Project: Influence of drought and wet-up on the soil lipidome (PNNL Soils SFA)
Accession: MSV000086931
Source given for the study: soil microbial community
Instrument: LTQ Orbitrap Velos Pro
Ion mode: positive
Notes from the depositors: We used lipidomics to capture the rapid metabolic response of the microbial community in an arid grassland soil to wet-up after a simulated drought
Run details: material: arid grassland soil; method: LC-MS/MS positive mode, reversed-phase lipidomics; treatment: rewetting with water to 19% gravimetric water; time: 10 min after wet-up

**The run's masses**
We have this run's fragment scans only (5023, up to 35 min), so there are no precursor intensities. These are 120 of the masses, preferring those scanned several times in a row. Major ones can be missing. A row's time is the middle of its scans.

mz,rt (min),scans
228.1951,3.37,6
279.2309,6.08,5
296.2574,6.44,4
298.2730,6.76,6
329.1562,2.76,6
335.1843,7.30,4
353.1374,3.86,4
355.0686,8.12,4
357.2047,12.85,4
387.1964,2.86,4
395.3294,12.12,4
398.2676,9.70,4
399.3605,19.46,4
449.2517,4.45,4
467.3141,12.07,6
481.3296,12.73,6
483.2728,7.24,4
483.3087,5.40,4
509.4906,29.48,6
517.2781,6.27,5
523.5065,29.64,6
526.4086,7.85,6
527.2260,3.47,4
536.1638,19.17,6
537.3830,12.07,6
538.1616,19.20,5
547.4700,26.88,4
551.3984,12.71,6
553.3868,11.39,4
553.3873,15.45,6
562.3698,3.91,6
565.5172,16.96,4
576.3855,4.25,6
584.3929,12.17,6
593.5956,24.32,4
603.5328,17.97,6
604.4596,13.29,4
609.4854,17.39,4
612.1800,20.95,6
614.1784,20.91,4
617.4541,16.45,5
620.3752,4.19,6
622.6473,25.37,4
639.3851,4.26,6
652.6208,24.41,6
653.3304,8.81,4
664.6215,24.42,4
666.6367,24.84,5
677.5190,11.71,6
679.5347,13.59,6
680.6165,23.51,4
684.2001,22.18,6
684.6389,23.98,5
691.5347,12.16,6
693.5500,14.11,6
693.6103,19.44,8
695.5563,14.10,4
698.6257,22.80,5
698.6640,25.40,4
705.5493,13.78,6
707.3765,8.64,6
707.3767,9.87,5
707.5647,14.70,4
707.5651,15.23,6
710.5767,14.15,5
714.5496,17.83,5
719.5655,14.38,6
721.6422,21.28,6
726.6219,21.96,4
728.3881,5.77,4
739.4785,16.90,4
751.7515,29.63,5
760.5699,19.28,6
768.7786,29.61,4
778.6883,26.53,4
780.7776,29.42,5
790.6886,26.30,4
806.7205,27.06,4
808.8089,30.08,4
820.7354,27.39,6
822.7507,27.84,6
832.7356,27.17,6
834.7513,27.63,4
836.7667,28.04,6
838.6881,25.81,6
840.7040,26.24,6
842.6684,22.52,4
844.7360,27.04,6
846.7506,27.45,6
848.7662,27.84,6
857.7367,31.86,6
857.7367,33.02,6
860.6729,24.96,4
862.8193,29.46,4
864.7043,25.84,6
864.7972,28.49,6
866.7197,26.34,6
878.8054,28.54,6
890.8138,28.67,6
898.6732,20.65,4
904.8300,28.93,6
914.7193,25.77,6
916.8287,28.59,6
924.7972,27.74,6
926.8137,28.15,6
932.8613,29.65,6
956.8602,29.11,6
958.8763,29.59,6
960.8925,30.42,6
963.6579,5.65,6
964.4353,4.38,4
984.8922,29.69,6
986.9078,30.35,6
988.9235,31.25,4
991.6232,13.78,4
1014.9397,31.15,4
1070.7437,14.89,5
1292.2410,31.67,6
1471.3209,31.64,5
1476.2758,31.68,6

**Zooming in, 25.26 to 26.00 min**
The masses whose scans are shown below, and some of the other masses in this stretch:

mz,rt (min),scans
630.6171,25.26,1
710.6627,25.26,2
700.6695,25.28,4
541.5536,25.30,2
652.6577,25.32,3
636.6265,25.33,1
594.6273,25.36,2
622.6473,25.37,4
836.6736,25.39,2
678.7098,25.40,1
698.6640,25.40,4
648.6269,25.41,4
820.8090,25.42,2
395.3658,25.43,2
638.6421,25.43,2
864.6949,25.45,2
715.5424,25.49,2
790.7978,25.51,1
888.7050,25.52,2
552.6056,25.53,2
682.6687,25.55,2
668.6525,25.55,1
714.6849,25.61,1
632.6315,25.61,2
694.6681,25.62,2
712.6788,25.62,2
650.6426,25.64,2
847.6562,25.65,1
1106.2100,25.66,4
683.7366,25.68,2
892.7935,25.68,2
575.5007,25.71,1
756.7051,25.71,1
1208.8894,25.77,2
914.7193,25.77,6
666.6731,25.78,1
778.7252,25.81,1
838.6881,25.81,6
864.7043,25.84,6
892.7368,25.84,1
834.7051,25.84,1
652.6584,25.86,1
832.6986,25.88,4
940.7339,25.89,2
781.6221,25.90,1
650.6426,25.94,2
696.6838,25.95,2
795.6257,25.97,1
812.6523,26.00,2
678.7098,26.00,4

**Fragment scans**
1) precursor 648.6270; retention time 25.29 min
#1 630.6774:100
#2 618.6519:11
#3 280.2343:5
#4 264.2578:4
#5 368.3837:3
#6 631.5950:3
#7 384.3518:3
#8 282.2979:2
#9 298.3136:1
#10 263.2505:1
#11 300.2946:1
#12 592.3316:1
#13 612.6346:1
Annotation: Best ion formula, uncertain: C42H82NO3+. This scan alone may not settle the call. Much of the strong signal is not assigned to this ion.

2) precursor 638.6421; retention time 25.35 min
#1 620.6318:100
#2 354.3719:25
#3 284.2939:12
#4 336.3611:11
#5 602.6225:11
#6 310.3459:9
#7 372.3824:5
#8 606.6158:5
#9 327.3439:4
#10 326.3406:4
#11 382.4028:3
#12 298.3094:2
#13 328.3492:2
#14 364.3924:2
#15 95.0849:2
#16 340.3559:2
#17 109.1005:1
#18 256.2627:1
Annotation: Likely the lipid Cer 41:0;O2 (C41H83NO3, [M+H]+). Confidence 0.78.
Peaks: 620.6318 C41H82NO2+ (loss of H2O); 606.6158 C40H80NO2+ (loss of CH4O); 602.6225 C41H80NO+ (loss of 2 H2O); 372.3824 C23H50NO2+; 354.3719 C23H48NO+; 336.3611 C23H46N+; 310.3459 C21H44N+; 284.2939 C18H38NO+

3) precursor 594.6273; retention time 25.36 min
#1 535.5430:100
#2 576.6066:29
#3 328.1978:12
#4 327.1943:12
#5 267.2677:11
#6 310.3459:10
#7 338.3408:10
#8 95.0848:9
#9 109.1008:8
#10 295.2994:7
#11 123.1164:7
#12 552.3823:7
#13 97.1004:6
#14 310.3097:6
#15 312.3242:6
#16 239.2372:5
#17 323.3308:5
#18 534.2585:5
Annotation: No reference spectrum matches. No formula scored well. By mass alone: 123.1164 C9H15+, 109.1008 C8H13+, 97.1004 C7H13+, 95.0848 C7H11+.

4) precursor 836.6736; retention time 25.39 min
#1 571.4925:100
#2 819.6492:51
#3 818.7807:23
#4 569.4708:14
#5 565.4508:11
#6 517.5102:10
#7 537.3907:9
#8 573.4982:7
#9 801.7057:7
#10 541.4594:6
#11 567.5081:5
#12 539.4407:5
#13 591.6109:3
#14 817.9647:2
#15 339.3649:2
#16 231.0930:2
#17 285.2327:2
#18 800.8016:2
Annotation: Best ion formula, uncertain: C53H90NO6+.
Peaks: 819.6492 C53H87O6+ (loss of NH3); 571.4925 C34H67O6+; 541.4594 C36H61O3+; 537.3907 C35H53O4+

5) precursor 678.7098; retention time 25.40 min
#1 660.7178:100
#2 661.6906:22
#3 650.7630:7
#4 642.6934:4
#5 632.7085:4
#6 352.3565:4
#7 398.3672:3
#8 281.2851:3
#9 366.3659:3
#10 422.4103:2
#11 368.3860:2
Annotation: Best ion formula, uncertain: C45H92NO2+. This scan alone may not settle the call.

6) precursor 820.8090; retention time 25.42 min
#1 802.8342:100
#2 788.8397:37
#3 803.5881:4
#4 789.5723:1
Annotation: Composition C53H106NO4+; not identified further. This scan alone may not settle the call. Much of the strong signal is not assigned to this ion.

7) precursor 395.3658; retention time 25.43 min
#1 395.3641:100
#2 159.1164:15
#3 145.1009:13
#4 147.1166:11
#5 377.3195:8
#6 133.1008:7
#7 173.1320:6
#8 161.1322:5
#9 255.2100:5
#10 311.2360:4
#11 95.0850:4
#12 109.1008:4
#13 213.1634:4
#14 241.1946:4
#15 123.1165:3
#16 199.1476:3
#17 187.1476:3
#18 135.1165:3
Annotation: Best ion formula, uncertain: C29H47+. Confidence 0.88. Likely class: Steroids and steroid derivatives.
Possible structures (probability): Ikshusterol, CCC(CCC(C)C1CCC2C3C(O)C=C4CC(O)CCC4(C)C3CCC12C)C(C)C as [M+H-2H2O]+ 19%; Stigmast-4-ene-3,6-diol, CCC(CCC(C)C1CCC2C3CC(O)C4=CC(O)CCC4(C)C3CCC12C)C(C)C as [M+H-2H2O]+ 4%; CCC(CCC(C)C1CCC2C3C=CC4=CC=CCC4(C)C3CCC12C)C(C)C as [M+H]+ 4%; none of these 73%
Peaks: 395.3641 C29H47+ precursor; 255.2100 C19H27+; 241.1946 C18H25+; 213.1634 C16H21+; 199.1476 C15H19+; 187.1476 C14H19+; 173.1320 C13H17+; 161.1322 C12H17+; 159.1164 C12H15+; 147.1166 C11H15+; 145.1009 C11H13+; 135.1165 C10H15+; 133.1008 C10H13+; 123.1165 C9H15+; 109.1008 C8H13+; 95.0850 C7H11+

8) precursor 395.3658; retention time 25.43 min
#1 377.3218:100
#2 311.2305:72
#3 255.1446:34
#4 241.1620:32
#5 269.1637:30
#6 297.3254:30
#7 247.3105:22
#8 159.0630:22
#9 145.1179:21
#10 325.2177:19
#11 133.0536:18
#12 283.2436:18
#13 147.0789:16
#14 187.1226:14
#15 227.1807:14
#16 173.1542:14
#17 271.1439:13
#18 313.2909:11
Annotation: Best ion formula, uncertain: C29H47+. This scan alone may not settle the call. Much of the strong signal is not assigned to this ion.

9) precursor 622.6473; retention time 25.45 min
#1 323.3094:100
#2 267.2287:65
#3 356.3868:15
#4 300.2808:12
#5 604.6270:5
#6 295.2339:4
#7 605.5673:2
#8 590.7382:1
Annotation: Best ion formula, uncertain: C41H84NO2+. This scan alone may not settle the call. Much of the strong signal is not assigned to this ion.

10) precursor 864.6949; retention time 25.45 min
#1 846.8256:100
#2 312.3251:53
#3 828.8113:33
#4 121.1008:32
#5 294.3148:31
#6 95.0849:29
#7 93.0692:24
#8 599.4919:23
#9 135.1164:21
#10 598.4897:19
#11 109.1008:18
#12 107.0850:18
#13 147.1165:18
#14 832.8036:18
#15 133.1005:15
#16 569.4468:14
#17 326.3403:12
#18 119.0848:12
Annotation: Best ion formula, uncertain: C55H92NO6+. The selected precursor is its M+2 isotope peak. Confidence 0.66.

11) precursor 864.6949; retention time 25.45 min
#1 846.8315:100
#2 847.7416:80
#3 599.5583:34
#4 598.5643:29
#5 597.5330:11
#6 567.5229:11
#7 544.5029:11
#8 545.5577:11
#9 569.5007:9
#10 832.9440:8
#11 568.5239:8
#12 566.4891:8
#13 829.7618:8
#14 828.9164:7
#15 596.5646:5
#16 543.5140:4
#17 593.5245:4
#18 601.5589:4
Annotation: Best ion formula, uncertain: C55H92NO6+. The selected precursor is its M+2 isotope peak.

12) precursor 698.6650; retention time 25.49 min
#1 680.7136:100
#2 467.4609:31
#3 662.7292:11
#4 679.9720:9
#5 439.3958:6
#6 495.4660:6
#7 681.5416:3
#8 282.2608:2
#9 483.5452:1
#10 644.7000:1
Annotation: Composition C43H88NO5+; not identified further. This scan alone may not settle the call. Much of the strong signal is not assigned to this ion.

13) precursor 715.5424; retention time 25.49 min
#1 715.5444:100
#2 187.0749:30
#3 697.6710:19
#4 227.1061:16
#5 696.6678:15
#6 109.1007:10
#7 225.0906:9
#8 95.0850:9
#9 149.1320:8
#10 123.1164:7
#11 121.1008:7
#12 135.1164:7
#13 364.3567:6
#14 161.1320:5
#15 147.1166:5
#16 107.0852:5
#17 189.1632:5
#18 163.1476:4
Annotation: Best ion formula, uncertain: C51H71O2+. Confidence 0.58.
Peaks: 715.5444 C51H71O2+ precursor; 227.1061 C15H15O2+; 225.0906 C15H13O2+; 189.1632 C14H21+; 187.0749 C12H11O2+; 163.1476 C12H19+; 161.1320 C12H17+; 149.1320 C11H17+; 147.1166 C11H15+; 135.1164 C10H15+; 123.1164 C9H15+; 121.1008 C9H13+; 109.1007 C8H13+; 107.0852 C8H11+; 95.0850 C7H11+

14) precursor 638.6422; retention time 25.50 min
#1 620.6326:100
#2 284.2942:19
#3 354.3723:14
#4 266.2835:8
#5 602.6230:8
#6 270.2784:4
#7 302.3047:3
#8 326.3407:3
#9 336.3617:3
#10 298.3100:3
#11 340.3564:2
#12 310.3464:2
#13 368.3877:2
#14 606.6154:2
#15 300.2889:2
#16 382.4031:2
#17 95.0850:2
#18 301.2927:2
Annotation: Likely the lipid Cer 41:0;O2 (C41H83NO3, [M+H]+). Confidence 0.81.
Peaks: 620.6326 C41H82NO2+ (loss of H2O); 602.6230 C41H80NO+ (loss of 2 H2O); 354.3723 C23H48NO+; 284.2942 C18H38NO+; 266.2835 C18H36N+

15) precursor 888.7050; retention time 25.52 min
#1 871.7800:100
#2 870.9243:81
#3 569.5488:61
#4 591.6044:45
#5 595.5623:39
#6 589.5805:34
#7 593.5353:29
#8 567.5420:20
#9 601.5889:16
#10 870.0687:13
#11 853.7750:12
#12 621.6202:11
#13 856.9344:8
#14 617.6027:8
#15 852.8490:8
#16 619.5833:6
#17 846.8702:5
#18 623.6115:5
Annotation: Best ion formula, uncertain: C57H94NO6+.

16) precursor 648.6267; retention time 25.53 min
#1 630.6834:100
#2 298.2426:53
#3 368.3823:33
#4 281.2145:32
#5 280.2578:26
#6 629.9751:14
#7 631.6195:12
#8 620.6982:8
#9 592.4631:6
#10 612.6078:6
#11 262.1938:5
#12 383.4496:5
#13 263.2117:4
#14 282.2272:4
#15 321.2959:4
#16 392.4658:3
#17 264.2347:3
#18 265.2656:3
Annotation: Best ion formula, uncertain: C42H82NO3+.

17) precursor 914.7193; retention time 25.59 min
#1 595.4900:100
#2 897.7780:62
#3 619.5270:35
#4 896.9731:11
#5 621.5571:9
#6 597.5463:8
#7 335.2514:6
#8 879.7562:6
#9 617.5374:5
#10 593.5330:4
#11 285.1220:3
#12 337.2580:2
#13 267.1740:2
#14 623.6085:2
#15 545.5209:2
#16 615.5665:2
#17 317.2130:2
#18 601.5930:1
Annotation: Best ion formula, uncertain: C59H96NO6+.
Peaks: 621.5571 C43H73O2+; 619.5270 C39H71O5+; 595.4900 C36H67O6+

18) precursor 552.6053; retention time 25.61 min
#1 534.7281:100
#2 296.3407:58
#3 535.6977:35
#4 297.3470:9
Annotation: Likely inorganic or metal-containing ion. Confidence 0.80.

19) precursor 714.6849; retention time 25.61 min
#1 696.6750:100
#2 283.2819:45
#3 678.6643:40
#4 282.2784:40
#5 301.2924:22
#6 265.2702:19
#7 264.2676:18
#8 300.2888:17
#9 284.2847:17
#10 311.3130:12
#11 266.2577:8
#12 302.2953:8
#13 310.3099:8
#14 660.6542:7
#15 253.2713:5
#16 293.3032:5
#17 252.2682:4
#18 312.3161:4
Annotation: Best ion formula, uncertain: C44H90NO5+. The selected precursor is its M+2 isotope peak.

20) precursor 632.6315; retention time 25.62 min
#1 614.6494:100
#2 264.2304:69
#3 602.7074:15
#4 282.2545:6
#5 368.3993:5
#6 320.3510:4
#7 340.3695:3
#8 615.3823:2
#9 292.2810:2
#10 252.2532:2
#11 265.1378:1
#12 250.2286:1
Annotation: Best ion formula, uncertain: C42H82NO2+. Another ion of the same compound would help confirm this. Much of the strong signal is not assigned to this ion.

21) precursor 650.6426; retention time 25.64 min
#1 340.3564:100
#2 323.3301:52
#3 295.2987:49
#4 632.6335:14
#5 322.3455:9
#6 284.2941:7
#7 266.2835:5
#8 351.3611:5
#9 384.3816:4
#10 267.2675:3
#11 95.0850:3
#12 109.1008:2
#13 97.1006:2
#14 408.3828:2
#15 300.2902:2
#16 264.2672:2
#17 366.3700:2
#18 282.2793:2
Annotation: C42H84NO3+; most likely C42H83NO3 as [M+H]+. No structure assigned. Confidence 0.88. Likely class: Sphingolipids.
Peaks: 632.6335 C42H82NO2+ (loss of H2O); 351.3611 C24H47O+; 340.3564 C22H46NO+; 323.3301 C22H43O+; 322.3455 C22H44N+; 295.2987 C20H39O+; 284.2941 C18H38NO+; 266.2835 C18H36N+

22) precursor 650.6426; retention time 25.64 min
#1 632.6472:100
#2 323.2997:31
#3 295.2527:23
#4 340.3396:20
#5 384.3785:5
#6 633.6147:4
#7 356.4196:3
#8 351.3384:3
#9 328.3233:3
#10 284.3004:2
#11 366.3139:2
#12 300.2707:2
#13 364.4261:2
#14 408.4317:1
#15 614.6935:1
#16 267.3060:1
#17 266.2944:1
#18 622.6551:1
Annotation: Composition C42H84NO3+; not identified further. This scan alone may not settle the call. Much of the strong signal is not assigned to this ion.

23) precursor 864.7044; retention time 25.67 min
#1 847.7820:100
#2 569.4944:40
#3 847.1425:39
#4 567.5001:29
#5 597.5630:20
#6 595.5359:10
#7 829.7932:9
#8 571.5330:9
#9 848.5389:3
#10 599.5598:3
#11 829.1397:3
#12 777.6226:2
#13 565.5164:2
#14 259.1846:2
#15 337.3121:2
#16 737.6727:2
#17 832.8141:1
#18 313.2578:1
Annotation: Best ion formula, uncertain: C55H94NO6+. Much of the strong signal is not assigned to this ion.

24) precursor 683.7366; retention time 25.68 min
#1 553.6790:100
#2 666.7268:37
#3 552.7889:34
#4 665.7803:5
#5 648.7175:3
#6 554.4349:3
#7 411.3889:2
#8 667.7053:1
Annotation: Likely inorganic or metal-containing ion. Confidence 0.65.

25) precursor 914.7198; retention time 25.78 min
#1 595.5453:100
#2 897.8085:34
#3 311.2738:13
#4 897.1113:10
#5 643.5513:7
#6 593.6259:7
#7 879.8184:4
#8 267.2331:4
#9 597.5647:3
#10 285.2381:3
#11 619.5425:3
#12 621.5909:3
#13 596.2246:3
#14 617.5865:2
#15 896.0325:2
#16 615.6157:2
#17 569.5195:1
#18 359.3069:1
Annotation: Best ion formula, uncertain: C59H96NO6+.
Peaks: 595.5453 C41H71O2+

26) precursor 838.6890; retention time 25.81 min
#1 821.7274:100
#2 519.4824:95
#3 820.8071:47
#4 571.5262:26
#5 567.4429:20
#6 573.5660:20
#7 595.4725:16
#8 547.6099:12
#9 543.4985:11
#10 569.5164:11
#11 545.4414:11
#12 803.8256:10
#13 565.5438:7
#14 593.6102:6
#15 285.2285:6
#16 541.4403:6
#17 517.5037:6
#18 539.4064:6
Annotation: Best ion formula, uncertain: C53H92NO6+.

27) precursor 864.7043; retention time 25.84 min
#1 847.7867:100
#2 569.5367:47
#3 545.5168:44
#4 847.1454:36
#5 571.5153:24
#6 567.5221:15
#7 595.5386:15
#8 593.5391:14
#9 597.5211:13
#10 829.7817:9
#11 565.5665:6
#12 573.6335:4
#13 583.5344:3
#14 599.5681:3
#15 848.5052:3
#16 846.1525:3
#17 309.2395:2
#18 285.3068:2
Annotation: Best ion formula, uncertain: C55H94NO6+.

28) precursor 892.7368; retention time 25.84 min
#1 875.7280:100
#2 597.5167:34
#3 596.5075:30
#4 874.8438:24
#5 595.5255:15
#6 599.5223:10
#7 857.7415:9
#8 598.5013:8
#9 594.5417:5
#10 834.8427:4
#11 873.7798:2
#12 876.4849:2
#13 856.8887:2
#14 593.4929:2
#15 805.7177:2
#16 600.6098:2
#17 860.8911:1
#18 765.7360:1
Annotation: Best ion formula, uncertain: C57H98NO6+.

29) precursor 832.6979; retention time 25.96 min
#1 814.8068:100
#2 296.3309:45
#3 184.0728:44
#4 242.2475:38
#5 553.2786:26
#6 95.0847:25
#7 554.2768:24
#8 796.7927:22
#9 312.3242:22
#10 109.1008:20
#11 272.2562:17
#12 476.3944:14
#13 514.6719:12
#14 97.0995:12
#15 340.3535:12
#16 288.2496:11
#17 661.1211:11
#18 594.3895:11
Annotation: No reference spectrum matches. No formula scored well. By mass alone: 109.1008 C8H13+, 95.0847 C7H11+.

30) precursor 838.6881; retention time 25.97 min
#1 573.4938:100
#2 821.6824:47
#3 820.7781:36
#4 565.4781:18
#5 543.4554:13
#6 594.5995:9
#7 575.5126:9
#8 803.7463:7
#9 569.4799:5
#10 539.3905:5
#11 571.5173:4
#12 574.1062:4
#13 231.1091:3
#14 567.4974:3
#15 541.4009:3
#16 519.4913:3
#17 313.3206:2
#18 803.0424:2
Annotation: Best ion formula, uncertain: C53H92NO6+. Confidence 0.56.
Peaks: 821.6824 C53H91NO5+•; 565.4781 C35H65O5+

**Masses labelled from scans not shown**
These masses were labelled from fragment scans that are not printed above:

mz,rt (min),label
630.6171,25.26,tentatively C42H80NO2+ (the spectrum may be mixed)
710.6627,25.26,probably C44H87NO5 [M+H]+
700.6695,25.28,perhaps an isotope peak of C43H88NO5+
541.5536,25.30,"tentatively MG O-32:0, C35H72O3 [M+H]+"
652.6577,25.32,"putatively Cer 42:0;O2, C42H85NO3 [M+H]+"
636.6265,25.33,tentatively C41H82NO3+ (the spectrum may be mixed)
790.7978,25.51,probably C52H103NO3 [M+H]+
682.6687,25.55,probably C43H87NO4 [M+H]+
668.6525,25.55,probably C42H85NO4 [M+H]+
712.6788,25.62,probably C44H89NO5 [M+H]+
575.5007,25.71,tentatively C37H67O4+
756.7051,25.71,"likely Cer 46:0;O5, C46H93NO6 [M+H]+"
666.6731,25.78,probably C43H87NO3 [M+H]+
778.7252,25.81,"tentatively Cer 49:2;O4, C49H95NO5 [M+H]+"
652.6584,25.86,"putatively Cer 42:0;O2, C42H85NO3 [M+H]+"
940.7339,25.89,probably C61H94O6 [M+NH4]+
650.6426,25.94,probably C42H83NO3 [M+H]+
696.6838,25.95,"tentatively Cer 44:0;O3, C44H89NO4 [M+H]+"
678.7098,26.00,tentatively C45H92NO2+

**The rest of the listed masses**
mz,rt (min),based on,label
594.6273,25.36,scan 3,unassigned
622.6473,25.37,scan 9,tentatively C41H84NO2+ (the spectrum may be mixed)
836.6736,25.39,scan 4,tentatively C53H90NO6+
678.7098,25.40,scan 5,tentatively C45H92NO2+
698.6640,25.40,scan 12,probably C43H88NO5+ (the spectrum may be mixed)
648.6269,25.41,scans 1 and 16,tentatively C42H82NO3+ (the spectrum may be mixed)
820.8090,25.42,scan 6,probably C53H106NO4+ (the spectrum may be mixed)
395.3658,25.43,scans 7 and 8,tentatively C29H47+
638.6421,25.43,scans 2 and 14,"likely Cer 41:0;O2, C41H83NO3 [M+H]+"
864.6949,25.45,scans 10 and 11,perhaps an isotope peak of C55H92NO6+
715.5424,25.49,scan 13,tentatively C51H71O2+
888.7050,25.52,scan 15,tentatively C57H94NO6+
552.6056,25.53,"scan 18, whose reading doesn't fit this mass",unassigned
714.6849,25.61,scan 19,perhaps an isotope peak of C44H90NO5+
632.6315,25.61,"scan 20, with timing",probably [M+H-2H2O]+ of the molecule that gives 668.6525 (C42H85NO4)
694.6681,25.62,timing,probably [M+H-H2O]+ of the molecule that gives 712.6788 (C44H89NO5)
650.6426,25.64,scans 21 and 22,probably C42H83NO3 [M+H]+
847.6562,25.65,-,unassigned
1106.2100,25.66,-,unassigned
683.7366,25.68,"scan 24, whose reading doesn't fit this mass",unassigned
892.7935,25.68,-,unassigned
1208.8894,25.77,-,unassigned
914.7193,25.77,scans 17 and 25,tentatively C59H96NO6+
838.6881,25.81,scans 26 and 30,tentatively C53H92NO6+
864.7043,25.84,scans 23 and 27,tentatively C55H94NO6+ (the spectrum may be mixed)
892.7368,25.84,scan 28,tentatively C57H98NO6+
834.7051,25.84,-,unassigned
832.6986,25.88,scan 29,unassigned
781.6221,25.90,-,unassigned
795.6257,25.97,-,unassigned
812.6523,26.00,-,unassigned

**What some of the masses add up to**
- At 25.55 min, 2 masses probably come from one molecule, C42H85NO4: 668.6525 [M+H]+ and 632.6315 [M+H-2H2O]+.
- At 25.62 min, 2 masses probably come from one molecule, C44H89NO5: 712.6788 [M+H]+ and 694.6681 [M+H-H2O]+.